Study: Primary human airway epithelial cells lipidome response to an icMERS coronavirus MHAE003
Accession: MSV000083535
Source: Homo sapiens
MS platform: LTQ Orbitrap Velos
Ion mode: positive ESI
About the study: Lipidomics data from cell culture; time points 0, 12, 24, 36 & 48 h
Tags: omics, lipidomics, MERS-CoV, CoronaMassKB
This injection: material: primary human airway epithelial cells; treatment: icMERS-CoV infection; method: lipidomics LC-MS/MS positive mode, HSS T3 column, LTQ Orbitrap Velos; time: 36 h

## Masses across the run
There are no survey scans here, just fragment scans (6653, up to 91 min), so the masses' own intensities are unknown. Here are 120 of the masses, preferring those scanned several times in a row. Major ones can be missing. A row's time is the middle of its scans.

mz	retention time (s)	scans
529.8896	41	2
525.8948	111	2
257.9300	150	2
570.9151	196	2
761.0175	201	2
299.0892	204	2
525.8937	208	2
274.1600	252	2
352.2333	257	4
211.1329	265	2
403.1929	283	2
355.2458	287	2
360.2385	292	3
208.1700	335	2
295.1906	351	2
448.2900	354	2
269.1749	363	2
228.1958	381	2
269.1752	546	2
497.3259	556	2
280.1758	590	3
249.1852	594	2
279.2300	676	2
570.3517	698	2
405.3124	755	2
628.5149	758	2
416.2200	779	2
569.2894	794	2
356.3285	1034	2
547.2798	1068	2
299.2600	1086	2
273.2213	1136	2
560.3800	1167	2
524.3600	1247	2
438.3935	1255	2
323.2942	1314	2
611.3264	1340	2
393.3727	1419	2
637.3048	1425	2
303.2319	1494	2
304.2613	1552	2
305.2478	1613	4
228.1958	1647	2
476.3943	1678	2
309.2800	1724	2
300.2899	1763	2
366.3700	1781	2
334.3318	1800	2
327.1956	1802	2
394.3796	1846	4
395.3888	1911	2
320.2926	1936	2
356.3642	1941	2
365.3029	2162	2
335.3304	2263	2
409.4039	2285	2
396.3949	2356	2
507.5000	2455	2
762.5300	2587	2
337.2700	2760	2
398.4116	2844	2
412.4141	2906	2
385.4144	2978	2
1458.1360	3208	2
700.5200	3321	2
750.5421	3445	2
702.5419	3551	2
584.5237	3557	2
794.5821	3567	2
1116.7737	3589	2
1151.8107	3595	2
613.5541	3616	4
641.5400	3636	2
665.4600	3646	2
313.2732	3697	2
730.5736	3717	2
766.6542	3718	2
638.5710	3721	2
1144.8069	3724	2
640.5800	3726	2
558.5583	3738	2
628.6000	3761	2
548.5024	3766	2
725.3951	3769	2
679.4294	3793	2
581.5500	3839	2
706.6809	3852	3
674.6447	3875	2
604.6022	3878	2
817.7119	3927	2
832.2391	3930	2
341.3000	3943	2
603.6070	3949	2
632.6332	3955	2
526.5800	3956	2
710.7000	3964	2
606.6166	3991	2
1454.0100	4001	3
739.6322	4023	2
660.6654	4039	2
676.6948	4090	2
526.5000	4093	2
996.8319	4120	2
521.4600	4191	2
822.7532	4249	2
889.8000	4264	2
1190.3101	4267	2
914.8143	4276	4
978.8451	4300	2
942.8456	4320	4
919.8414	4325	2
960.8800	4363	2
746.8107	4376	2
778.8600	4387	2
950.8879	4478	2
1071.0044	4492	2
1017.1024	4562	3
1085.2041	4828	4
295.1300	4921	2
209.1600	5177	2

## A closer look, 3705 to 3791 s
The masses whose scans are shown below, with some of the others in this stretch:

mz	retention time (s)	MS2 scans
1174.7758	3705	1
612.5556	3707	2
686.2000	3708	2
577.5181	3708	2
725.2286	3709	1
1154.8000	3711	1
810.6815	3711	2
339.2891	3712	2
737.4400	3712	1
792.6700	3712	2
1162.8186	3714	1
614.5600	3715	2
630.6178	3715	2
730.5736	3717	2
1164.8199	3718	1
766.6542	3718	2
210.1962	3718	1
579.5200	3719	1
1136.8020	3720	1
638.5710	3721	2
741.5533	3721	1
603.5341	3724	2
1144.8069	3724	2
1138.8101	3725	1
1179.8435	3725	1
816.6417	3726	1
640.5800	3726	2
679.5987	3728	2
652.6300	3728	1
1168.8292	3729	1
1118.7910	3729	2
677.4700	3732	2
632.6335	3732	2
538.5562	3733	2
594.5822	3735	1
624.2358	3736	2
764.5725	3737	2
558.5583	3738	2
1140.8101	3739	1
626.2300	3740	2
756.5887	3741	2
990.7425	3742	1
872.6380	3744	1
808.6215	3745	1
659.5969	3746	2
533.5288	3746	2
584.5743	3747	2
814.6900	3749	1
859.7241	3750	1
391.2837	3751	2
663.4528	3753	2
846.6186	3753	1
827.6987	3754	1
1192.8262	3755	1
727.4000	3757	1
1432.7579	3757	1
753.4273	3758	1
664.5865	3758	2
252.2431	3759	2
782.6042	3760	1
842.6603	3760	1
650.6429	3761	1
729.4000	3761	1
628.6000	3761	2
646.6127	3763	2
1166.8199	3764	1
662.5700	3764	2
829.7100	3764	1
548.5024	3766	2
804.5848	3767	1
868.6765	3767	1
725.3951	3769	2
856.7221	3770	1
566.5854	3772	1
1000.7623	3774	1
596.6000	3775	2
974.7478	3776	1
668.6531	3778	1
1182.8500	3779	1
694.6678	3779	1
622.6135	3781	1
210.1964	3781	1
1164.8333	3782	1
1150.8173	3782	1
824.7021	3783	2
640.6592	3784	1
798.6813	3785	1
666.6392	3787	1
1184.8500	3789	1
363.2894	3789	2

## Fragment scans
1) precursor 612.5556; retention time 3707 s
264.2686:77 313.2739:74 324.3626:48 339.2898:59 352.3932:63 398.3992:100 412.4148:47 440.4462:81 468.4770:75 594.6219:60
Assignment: The ion is C37H74NO5+. Class: Glycerolipids.
Assigned peaks: 468.4770 C30H62NO2+ | 440.4462 C28H58NO2+ | 412.4148 C26H54NO2+ | 398.3992 C25H52NO2+ | 352.3932 C24H50N+ | 339.2898 C21H39O3+ | 324.3626 C22H46N+ | 313.2739 C19H37O3+ | 264.2686 C18H34N+

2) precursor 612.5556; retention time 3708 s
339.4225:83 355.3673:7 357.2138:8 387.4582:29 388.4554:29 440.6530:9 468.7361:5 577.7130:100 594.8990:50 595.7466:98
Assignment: Best ion formula, uncertain: C37H74NO5+. Much of the strong signal is not assigned to this ion.

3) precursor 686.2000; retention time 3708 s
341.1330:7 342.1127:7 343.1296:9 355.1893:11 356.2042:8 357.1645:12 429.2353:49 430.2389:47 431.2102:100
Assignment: Reads as siloxane background ion. This scan alone may not settle the call.

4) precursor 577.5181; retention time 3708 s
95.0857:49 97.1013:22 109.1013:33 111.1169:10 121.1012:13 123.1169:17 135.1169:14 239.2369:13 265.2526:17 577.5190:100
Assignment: The ion is C37H69O4+. Class: Glycerolipids.
Assigned peaks: 577.5190 precursor | 265.2526 C18H33O+ | 239.2369 C16H31O+ | 135.1169 C10H15+ | 123.1169 C9H15+ | 121.1012 C9H13+ | 111.1169 C8H15+ | 109.1013 C8H13+ | 97.1013 C7H13+ | 95.0857 C7H11+

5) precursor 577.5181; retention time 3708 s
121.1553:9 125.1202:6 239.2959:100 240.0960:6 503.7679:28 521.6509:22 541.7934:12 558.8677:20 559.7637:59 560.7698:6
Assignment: The ion is C37H69O4+. This scan alone may not settle the call.

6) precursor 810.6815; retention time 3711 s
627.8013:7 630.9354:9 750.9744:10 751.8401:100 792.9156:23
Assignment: Best ion formula, uncertain: C48H92NO8+. Another ion of the same compound would help confirm this. Much of the strong signal is not assigned to this ion.

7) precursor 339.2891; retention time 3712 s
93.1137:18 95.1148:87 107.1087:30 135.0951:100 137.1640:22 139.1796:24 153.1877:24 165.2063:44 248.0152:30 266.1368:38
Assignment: The ion is C21H39O3+. This scan alone may not settle the call. Much of the strong signal is not assigned to this ion.

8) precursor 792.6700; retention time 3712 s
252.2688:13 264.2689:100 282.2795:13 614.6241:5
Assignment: Likely the lipid HexCer 42:2;O2 (C48H91NO8, [M+H-H2O]+).
Assigned peaks: 614.6241 C42H80NO+ | 282.2795 C18H36NO+ | 264.2689 C18H34N+ | 252.2688 C17H34N+

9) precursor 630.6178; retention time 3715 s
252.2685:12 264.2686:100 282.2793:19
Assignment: The fragments point to ceramide: Cer 18:1;O2/24:1, C42H81NO3, [M+H-H2O]+. Double-bond positions are not determined.
Assigned peaks: 282.2793 C18H36NO+ | 264.2686 C18H34N+ | 252.2685 C17H34N+

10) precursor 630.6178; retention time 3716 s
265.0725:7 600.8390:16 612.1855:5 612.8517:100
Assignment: The ion is C42H80NO2+. This scan alone may not settle the call. Much of the strong signal is not assigned to this ion.

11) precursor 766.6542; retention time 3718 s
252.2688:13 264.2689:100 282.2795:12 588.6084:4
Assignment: Ion C46H88NO7+, likely [M+H-H2O]+ of C46H89NO8; structure open. Class: Sphingolipids.
Assigned peaks: 588.6084 C40H78NO+ | 282.2795 C18H36NO+ | 264.2689 C18H34N+ | 252.2688 C17H34N+

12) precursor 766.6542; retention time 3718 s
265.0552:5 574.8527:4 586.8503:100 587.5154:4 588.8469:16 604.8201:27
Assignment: The ion is C46H88NO7+. This scan alone may not settle the call. Much of the strong signal is not assigned to this ion.

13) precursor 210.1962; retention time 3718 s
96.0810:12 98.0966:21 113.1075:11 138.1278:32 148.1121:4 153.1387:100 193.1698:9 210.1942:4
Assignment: Ion C12H24N3+, likely [M+H]+ of C12H23N3; structure open.
Assigned peaks: 210.1942 precursor | 193.1698 C12H21N2+ | 153.1387 C9H17N2+ | 138.1278 C9H16N+ | 113.1075 C6H13N2+ | 98.0966 C6H12N+ | 96.0810 C6H10N+

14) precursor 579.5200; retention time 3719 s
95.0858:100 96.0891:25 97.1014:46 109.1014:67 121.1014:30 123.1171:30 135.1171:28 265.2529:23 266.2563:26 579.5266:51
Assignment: Fragments with one fitting formula: 135.1171 C10H15+, 123.1171 C9H15+, 121.1014 C9H13+, 109.1014 C8H13+, 97.1014 C7H13+, 95.0858 C7H11+.

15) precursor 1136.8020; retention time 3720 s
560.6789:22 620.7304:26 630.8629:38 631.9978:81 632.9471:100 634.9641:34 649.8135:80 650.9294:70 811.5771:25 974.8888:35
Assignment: Best ion formula, uncertain: C60H112NO18+. The selected precursor is its M+2 isotope peak.

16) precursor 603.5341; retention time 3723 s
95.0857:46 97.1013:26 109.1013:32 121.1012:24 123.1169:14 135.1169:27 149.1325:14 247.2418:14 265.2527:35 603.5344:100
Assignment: Ion C39H71O4+, likely [M+H-H2O]+ of C39H72O5; structure open. Class: Glycerolipids.
Assigned peaks: 603.5344 precursor | 265.2527 C18H33O+ | 247.2418 C18H31+ | 149.1325 C11H17+ | 135.1169 C10H15+ | 123.1169 C9H15+ | 121.1012 C9H13+ | 109.1013 C8H13+ | 97.1013 C7H13+ | 95.0857 C7H11+

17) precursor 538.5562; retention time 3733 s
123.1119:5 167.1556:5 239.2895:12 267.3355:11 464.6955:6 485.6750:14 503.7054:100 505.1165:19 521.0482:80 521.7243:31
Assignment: Best ion formula, uncertain: C35H72NO2+. This scan alone may not settle the call.

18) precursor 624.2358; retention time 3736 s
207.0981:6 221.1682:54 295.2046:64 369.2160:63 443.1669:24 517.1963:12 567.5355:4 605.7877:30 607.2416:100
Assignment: Reads as siloxane background ion. This scan alone may not settle the call.

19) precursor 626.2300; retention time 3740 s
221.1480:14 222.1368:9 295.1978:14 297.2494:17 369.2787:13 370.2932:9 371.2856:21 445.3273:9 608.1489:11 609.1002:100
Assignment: Reads as siloxane background ion. This scan alone may not settle the call.

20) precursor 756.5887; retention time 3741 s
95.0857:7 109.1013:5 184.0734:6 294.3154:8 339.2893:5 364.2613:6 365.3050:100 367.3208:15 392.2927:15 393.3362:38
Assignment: The ion is C43H83NO7P+. Class: Glycerophospholipids.
Assigned peaks: 393.3362 C25H45O3+ | 367.3208 C23H43O3+ | 365.3050 C23H41O3+ | 339.2893 C21H39O3+ | 294.3154 C20H40N+ | 184.0734 C5H15NO4P+ | 109.1013 C8H13+ | 95.0857 C7H11+

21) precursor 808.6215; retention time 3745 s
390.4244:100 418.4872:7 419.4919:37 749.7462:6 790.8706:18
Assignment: Best ion formula, uncertain: C47H87NO7P+. This scan alone may not settle the call.

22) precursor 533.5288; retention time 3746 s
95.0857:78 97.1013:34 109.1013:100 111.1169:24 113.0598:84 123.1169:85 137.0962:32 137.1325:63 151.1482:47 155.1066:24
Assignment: The ion is C36H69O2+.
Assigned peaks: 155.1066 C9H15O2+ | 151.1482 C11H19+ | 137.1325 C10H17+ | 137.0962 C9H13O+ | 123.1169 C9H15+ | 113.0598 C6H9O2+ | 111.1169 C8H15+ | 109.1013 C8H13+ | 97.1013 C7H13+ | 95.0857 C7H11+

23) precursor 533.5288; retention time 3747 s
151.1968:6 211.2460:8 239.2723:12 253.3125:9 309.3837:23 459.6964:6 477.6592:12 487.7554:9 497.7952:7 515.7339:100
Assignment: The ion is C36H69O2+. This scan alone may not settle the call. Much of the strong signal is not assigned to this ion.

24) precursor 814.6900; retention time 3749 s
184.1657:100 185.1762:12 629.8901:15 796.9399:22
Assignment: Best ion formula, uncertain: C51H92NO6+. Much of the strong signal is not assigned to this ion.

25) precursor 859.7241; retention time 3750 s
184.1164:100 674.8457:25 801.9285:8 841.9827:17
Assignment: Best ion formula, uncertain: C49H100N2O7P+. This scan alone may not settle the call. Much of the strong signal is not assigned to this ion.

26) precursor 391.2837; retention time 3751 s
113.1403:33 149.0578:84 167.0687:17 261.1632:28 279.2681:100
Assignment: Best ion formula, uncertain: C24H39O4+. This scan alone may not settle the call.

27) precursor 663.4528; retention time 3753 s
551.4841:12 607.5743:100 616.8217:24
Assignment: The ion is C42H64O4P+. This scan alone may not settle the call. Much of the strong signal is not assigned to this ion.

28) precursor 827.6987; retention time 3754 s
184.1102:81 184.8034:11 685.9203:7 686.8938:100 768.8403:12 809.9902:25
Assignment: Best ion formula, uncertain: C48H96N2O6P+. Much of the strong signal is not assigned to this ion.

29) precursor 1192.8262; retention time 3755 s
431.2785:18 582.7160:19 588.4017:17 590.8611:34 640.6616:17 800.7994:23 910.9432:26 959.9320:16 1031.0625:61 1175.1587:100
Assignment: Best ion formula, uncertain: C60H110N11O13+.

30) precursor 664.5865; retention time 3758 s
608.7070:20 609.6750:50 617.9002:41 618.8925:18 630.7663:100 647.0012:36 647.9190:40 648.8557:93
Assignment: Best ion formula, uncertain: C41H78NO5+. This scan alone may not settle the call.

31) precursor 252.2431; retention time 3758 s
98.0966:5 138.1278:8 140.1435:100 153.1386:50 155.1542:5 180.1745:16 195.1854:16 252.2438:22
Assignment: Ion C15H30N3+, likely [M+H]+ of C15H29N3; structure open.
Assigned peaks: 252.2438 precursor | 195.1854 C12H23N2+ | 180.1745 C12H22N+ | 155.1542 C9H19N2+ | 153.1386 C9H17N2+ | 140.1435 C9H18N+ | 138.1278 C9H16N+ | 98.0966 C6H12N+

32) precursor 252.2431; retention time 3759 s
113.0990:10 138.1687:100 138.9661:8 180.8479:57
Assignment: The ion is C15H30N3+. This scan alone may not settle the call. Much of the strong signal is not assigned to this ion.

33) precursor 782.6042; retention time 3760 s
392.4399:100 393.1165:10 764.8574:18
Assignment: Likely the lipid PE 40:2 (C45H86NO8P, [M+H-H2O]+).

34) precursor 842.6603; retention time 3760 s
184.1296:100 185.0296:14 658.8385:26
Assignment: Best ion formula, uncertain: C48H93NO8P+. This scan alone may not settle the call. Much of the strong signal is not assigned to this ion.

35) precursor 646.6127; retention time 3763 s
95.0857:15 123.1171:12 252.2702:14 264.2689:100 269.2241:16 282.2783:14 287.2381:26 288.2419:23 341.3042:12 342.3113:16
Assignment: [M+H]+ of Cer 18:1;O2/24:2, C42H79NO3 (rule-based lipid annotation). Double-bond positions are not determined.
Assigned peaks: 341.3042 C21H41O3+ | 287.2381 C20H31O+ | 282.2783 C18H36NO+ | 264.2689 C18H34N+ | 252.2702 C17H34N+ | 123.1171 C9H15+ | 95.0857 C7H11+

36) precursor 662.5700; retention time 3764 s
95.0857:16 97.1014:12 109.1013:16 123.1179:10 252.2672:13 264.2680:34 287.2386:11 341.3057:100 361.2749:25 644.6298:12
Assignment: The ion is C41H76NO5+. Class: Glycerolipids.
Assigned peaks: 361.2749 C23H37O3+ | 341.3057 C21H41O3+ | 287.2386 C20H31O+ | 264.2680 C18H34N+ | 252.2672 C17H34N+ | 123.1179 C9H15+ | 109.1013 C8H13+ | 97.1014 C7H13+ | 95.0857 C7H11+

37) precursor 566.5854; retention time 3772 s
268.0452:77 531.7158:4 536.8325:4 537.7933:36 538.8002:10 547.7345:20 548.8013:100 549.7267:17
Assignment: Best ion formula, uncertain: C37H76NO2+. This scan alone may not settle the call.

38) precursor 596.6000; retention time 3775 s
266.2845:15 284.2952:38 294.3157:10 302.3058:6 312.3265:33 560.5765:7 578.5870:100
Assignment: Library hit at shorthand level: Cer 38:0;O2 | C38H77NO3 | [M+H]+. Class: ceramide.
Assigned peaks: 578.5870 C38H76NO2+ | 560.5765 C38H74NO+ | 312.3265 C20H42NO+ | 302.3058 C18H40NO2+ | 294.3157 C20H40N+ | 284.2952 C18H38NO+ | 266.2845 C18H36N+

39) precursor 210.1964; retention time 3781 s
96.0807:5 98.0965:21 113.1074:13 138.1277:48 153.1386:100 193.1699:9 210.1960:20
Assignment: Ion C12H24N3+, likely [M+H]+ of C12H23N3; structure open.
Assigned peaks: 210.1960 precursor | 193.1699 C12H21N2+ | 153.1386 C9H17N2+ | 138.1277 C9H16N+ | 113.1074 C6H13N2+ | 98.0965 C6H12N+ | 96.0807 C6H10N+

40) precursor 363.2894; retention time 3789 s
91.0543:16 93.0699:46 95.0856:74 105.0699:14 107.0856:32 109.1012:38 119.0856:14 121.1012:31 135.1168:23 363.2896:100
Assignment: Lipid MG 20:3 (C23H40O4, [M+H-H2O]+); chains and positions are not fixed.
Assigned peaks: 363.2896 precursor | 135.1168 C10H15+ | 121.1012 C9H13+ | 119.0856 C9H11+ | 109.1012 C8H13+ | 107.0856 C8H11+ | 105.0699 C8H9+ | 95.0856 C7H11+ | 93.0699 C7H9+ | 91.0543 C7H7+

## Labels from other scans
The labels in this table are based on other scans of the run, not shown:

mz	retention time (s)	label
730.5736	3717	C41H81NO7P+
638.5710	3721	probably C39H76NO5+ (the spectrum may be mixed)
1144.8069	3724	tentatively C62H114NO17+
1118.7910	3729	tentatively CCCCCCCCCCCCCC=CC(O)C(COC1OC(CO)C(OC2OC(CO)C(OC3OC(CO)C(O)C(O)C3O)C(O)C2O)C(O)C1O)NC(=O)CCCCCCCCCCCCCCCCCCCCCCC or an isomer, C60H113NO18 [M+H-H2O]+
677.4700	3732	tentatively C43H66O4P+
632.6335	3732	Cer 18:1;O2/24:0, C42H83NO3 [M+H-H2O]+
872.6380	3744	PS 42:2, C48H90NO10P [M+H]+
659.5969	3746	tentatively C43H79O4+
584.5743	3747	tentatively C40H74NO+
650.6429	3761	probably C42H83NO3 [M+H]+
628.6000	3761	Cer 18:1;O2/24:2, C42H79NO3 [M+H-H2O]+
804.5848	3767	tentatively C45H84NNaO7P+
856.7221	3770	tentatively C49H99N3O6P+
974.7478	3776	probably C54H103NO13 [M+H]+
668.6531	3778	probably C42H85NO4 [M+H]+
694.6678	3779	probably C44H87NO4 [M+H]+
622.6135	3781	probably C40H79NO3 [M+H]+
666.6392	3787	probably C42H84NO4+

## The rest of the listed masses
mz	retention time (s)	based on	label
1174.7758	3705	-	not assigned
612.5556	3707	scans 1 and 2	C37H74NO5+
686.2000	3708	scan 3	probably a siloxane background ion
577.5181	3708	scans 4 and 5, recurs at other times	C37H69O4+ (perhaps background, or a peak's tail)
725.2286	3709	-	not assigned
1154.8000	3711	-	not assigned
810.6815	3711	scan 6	tentatively C48H92NO8+ (the spectrum may be mixed)
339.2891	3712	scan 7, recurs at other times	probably C21H39O3+ (the spectrum may be mixed) (perhaps background, or a peak's tail)
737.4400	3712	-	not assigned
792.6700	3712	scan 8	likely HexCer 42:2;O2, C48H91NO8 [M+H-H2O]+
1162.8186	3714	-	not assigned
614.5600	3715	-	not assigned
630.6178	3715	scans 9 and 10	Cer 18:1;O2/24:1, C42H81NO3 [M+H-H2O]+
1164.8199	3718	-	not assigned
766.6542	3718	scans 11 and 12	probably C46H89NO8 [M+H-H2O]+
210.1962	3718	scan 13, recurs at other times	probably C12H23N3 [M+H]+ (perhaps background, or a peak's tail)
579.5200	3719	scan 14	not assigned
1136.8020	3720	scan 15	perhaps an isotope peak of C60H112NO18+
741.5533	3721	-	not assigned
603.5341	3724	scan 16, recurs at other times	probably C39H72O5 [M+H-H2O]+ (perhaps background, or a peak's tail)
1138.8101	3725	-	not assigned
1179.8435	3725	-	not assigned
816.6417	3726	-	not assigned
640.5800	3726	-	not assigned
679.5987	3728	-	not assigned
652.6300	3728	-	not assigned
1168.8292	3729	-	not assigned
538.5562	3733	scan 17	tentatively C35H72NO2+
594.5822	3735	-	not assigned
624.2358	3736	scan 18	probably a siloxane background ion
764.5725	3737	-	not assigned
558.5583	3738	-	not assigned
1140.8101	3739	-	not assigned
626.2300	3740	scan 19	probably a siloxane background ion
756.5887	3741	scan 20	C43H83NO7P+
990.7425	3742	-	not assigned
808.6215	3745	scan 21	tentatively C47H87NO7P+
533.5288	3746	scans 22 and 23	C36H69O2+
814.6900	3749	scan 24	tentatively C51H92NO6+ (the spectrum may be mixed)
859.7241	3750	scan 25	tentatively C49H100N2O7P+ (the spectrum may be mixed)
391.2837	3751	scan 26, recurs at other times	tentatively C24H39O4+ (perhaps background, or a peak's tail)
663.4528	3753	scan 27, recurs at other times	probably C42H64O4P+ (the spectrum may be mixed) (perhaps background, or a peak's tail)
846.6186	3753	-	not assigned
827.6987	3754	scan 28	tentatively C48H96N2O6P+ (the spectrum may be mixed)
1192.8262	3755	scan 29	tentatively C60H110N11O13+
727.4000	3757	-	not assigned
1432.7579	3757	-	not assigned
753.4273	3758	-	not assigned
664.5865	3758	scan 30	tentatively C41H78NO5+
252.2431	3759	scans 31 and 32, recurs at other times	probably C15H29N3 [M+H]+ (perhaps background, or a peak's tail)
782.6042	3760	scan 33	likely PE 40:2, C45H86NO8P [M+H-H2O]+
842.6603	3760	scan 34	tentatively C48H93NO8P+ (the spectrum may be mixed)
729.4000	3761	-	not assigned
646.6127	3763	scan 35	Cer 18:1;O2/24:2, C42H79NO3 [M+H]+
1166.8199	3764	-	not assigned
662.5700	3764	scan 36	C41H76NO5+
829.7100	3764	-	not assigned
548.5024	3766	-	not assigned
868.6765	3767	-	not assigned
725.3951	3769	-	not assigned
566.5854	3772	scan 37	tentatively C37H76NO2+
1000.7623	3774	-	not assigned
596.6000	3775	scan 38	putatively Cer 38:0;O2, C38H77NO3 [M+H]+
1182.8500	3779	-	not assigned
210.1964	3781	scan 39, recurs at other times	probably C12H23N3 [M+H]+ (perhaps background, or a peak's tail)
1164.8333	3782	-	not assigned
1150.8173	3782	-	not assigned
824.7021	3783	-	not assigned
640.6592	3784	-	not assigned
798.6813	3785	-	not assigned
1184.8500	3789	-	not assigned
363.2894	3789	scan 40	MG 20:3, C23H40O4 [M+H-H2O]+